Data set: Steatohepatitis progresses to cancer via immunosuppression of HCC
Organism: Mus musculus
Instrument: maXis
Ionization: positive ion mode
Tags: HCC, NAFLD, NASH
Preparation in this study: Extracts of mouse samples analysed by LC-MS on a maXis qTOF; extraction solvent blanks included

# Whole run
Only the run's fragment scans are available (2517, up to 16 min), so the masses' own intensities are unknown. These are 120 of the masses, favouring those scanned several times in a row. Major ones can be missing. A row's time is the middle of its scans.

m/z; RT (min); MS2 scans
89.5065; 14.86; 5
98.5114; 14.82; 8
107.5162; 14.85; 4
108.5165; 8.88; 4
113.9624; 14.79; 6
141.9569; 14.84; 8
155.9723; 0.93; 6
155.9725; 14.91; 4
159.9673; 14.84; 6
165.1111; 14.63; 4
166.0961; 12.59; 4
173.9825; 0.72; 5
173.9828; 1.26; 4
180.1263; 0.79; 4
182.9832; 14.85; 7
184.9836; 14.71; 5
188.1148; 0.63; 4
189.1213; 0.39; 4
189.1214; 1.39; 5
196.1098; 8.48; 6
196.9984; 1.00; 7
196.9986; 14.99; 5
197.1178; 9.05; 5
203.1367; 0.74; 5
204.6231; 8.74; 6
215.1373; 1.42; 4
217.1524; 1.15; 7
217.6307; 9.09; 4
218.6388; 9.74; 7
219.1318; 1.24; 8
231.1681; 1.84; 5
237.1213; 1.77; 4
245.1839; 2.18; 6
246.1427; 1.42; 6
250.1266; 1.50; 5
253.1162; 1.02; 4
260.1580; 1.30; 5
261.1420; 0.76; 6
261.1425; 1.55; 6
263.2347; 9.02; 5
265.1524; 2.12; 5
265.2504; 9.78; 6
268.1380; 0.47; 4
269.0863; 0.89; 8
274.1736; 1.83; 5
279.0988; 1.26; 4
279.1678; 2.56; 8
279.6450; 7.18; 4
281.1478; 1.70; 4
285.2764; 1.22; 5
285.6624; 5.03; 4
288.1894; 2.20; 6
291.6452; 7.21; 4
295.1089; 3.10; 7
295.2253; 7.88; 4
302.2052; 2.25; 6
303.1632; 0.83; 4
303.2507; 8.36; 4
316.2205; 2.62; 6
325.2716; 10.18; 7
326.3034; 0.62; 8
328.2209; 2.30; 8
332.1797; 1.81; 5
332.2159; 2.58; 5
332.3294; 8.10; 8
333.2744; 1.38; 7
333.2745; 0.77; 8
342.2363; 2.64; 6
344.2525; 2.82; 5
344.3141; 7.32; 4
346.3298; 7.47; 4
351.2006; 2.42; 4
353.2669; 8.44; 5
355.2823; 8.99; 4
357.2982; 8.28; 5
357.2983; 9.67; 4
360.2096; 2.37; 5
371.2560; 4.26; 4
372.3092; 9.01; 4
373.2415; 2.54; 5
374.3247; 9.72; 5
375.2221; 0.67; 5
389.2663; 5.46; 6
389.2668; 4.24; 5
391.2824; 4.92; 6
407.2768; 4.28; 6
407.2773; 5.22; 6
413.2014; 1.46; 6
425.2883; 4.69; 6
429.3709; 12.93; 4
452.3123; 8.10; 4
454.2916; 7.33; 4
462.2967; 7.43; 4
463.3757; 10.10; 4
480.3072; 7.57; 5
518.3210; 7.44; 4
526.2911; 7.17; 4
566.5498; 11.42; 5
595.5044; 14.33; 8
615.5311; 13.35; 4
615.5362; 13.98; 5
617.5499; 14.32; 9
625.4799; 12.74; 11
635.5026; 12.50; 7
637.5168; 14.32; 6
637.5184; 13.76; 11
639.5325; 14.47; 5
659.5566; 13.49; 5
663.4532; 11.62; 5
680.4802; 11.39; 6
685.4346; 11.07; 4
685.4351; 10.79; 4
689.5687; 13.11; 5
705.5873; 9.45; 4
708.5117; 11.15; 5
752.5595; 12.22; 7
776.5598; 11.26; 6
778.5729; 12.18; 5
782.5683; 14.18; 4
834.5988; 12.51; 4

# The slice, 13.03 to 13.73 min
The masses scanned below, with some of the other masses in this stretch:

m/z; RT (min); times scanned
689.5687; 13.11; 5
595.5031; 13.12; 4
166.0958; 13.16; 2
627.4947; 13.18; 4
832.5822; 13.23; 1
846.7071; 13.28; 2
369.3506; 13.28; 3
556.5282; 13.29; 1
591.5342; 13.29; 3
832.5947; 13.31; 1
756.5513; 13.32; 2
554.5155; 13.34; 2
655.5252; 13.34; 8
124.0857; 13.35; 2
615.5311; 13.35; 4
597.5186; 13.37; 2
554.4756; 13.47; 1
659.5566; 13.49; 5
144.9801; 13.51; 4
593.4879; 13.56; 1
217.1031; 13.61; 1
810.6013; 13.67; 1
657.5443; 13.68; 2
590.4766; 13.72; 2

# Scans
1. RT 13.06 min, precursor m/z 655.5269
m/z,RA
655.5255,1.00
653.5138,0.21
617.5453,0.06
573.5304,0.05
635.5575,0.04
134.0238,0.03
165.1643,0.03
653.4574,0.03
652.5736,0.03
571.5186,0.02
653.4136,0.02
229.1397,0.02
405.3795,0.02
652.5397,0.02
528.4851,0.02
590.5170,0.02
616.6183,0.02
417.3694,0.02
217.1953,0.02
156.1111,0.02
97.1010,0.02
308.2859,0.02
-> The ion is C37H71N2O7+. A better scan would help confirm this.

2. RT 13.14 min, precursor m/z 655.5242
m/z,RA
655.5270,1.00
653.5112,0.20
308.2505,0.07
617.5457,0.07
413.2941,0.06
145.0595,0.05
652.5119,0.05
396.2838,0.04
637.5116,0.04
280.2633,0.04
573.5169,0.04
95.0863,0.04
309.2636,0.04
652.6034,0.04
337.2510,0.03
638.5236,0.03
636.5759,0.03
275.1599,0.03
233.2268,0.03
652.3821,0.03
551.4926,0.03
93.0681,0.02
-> The ion is C37H71N2O7+. A better scan would help confirm this.
Assigned peaks:
  93.0681 C7H9+
  95.0863 C7H11+
  145.0595 C5H9N2O3+
  280.2633 C18H34NO+
  337.2510 C24H33O+
  413.2941 C22H41N2O5+
  551.4926 C35H67O4+ (C2H4N2O3 lost)
  573.5169 C33H69N2O5+ (C4H2O2 lost)
  637.5116 C37H69N2O6+ (H2O lost)
  655.5270 C37H71N2O7+ precursor

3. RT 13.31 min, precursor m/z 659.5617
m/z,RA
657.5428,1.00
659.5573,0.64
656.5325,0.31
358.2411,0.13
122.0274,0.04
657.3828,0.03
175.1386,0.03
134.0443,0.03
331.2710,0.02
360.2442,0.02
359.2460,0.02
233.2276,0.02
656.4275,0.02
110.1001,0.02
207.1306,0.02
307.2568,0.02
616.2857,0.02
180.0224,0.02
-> Ion formula probably C42H75O5+. A better scan would help confirm this.

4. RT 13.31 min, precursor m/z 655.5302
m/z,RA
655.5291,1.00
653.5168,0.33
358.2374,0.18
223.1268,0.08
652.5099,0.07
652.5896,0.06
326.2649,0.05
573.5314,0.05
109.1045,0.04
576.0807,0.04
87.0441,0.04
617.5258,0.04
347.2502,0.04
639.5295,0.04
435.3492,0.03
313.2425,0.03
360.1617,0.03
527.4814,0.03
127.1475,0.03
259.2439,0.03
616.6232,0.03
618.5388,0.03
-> Small ions: 127.1475 C9H19+, 87.0441 C4H7O2+. No formula scored well. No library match.

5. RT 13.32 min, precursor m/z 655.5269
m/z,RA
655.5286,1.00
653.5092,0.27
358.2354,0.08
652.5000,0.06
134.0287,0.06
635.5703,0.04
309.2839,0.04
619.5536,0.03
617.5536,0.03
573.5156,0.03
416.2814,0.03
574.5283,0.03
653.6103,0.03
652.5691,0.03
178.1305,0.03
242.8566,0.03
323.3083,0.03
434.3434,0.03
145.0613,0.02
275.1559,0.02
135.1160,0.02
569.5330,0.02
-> Small ions: 135.1160 C10H15+. No formula scored well. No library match.

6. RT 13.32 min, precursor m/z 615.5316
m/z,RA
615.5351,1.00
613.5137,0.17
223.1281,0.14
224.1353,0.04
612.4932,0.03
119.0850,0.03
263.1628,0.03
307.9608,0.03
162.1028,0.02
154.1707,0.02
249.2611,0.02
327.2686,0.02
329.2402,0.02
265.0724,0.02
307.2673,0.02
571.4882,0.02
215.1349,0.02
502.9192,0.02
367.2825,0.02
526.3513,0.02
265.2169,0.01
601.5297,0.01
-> Ion formula probably C40H71O4+. A better scan would help confirm this.

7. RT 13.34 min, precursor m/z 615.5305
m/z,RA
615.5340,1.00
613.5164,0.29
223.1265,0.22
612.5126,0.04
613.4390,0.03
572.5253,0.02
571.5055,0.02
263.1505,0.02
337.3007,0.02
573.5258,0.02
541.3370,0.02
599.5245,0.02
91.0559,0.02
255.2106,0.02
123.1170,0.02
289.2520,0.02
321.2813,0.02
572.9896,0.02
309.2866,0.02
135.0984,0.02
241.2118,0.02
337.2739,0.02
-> Ion formula probably C38H72NaO4+. A better scan would help confirm this.

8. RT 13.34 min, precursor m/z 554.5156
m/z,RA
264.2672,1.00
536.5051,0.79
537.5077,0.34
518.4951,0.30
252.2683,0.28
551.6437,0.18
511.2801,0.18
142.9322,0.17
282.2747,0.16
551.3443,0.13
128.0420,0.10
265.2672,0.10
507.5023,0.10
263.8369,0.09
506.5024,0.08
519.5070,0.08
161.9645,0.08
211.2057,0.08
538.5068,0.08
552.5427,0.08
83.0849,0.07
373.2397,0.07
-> Likely formula C34H67NO4 ([M+H]+, ion C34H68NO4+).

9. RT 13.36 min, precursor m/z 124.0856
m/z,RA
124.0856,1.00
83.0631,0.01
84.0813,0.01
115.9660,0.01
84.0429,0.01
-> Ion formula probably C6H10N3+.

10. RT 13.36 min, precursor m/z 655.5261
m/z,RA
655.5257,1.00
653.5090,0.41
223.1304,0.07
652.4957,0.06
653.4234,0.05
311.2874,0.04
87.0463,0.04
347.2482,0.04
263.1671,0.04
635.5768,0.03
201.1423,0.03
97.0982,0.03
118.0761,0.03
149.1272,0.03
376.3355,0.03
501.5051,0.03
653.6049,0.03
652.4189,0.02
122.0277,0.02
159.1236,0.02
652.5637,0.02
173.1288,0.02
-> Ion formula probably C37H71N2O7+. A better scan would help confirm this.

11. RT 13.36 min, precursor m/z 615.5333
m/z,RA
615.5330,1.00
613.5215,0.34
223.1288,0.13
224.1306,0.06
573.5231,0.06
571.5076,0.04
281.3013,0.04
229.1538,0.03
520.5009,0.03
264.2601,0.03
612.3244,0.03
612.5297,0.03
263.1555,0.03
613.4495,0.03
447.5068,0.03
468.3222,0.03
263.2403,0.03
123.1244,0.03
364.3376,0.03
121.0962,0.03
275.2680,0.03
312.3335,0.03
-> Ion formula probably C40H71O4+.

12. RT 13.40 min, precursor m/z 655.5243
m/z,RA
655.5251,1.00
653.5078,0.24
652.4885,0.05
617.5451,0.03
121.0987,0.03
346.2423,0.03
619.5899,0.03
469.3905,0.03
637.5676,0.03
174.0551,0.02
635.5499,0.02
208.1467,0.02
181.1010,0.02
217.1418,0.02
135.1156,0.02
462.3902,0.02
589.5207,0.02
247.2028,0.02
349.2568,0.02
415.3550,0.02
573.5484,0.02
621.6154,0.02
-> Ion formula probably C37H71N2O7+. A better scan would help confirm this.

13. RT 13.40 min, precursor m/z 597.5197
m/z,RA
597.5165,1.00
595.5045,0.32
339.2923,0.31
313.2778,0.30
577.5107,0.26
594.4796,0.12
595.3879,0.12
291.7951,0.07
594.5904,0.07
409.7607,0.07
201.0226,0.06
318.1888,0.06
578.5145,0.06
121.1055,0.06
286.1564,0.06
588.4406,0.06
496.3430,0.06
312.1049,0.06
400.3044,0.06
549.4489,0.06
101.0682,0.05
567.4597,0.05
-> Mass differences fit HF to 577.5107. No formula scored well. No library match.

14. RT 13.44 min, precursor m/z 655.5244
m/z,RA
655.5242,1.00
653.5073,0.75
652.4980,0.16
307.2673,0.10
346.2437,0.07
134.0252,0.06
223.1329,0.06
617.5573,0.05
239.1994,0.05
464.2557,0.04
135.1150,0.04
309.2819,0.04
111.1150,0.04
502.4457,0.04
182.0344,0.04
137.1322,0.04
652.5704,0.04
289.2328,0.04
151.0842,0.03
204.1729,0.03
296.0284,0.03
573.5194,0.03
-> Ion formula probably C37H71N2O7+. A better scan would help confirm this.

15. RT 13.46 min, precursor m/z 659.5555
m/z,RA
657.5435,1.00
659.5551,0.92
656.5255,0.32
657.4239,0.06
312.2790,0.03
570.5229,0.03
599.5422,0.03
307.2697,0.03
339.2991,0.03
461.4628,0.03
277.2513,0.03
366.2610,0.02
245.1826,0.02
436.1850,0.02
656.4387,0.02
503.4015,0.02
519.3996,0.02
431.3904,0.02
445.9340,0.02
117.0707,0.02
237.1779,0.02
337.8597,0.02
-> Ion formula probably C42H75O5+. A better scan would help confirm this.

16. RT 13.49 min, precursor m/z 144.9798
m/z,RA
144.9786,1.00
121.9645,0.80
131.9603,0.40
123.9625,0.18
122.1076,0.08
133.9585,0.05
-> Ion formula probably C2H7ClO3P+. A better scan would help confirm this. Much of the strong signal is not assigned to this ion.

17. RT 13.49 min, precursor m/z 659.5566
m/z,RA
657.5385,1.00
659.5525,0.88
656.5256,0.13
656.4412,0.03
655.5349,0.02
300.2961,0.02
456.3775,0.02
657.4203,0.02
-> Ion formula probably C42H75O5+. A better scan would help confirm this.

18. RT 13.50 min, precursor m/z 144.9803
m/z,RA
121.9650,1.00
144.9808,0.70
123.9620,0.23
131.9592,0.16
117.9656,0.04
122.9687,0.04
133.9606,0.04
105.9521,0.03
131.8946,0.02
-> Reads as inorganic or metal-containing ion.

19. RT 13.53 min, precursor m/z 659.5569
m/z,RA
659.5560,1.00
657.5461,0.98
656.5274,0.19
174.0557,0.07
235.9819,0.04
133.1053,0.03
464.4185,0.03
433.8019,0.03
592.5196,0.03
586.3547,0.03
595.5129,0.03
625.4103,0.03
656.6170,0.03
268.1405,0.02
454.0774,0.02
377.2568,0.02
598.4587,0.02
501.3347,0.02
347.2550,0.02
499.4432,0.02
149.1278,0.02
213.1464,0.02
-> Reads as inorganic or metal-containing ion.

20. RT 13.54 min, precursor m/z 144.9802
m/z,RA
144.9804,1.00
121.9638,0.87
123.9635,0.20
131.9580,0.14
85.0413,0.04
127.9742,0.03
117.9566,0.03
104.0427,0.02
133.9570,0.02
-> Reads as inorganic or metal-containing ion.

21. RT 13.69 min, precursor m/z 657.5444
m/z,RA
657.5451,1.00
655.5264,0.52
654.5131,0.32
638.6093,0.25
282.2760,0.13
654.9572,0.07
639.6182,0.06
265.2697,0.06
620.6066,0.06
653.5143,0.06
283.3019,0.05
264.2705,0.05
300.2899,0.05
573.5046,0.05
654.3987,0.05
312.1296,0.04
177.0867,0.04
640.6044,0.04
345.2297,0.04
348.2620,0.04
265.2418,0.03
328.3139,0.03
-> No formula scored well. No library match.

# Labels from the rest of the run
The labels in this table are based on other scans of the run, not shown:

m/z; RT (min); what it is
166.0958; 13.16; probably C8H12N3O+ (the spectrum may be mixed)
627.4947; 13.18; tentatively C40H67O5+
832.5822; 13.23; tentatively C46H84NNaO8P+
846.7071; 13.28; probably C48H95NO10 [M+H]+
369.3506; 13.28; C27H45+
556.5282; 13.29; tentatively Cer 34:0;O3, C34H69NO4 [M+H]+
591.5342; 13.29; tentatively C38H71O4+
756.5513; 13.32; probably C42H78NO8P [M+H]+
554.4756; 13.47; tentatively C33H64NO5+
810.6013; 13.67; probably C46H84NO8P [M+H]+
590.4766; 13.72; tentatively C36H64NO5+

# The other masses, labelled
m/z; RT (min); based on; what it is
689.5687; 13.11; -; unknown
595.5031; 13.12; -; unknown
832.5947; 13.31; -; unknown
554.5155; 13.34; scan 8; probably C34H67NO4 [M+H]+
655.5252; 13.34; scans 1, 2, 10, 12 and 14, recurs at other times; probably C37H71N2O7+ (perhaps background, or a peak's tail)
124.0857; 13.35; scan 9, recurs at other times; tentatively C6H10N3+ (perhaps background, or a peak's tail)
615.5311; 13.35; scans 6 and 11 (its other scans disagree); tentatively C40H71O4+
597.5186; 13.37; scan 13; unknown
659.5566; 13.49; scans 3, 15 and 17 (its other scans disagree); tentatively C42H75O5+
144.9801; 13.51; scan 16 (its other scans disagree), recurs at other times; tentatively C2H7ClO3P+ (the spectrum may be mixed) (perhaps background, or a peak's tail)
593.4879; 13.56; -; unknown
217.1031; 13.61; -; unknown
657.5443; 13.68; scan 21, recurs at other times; unknown (perhaps background, or a peak's tail)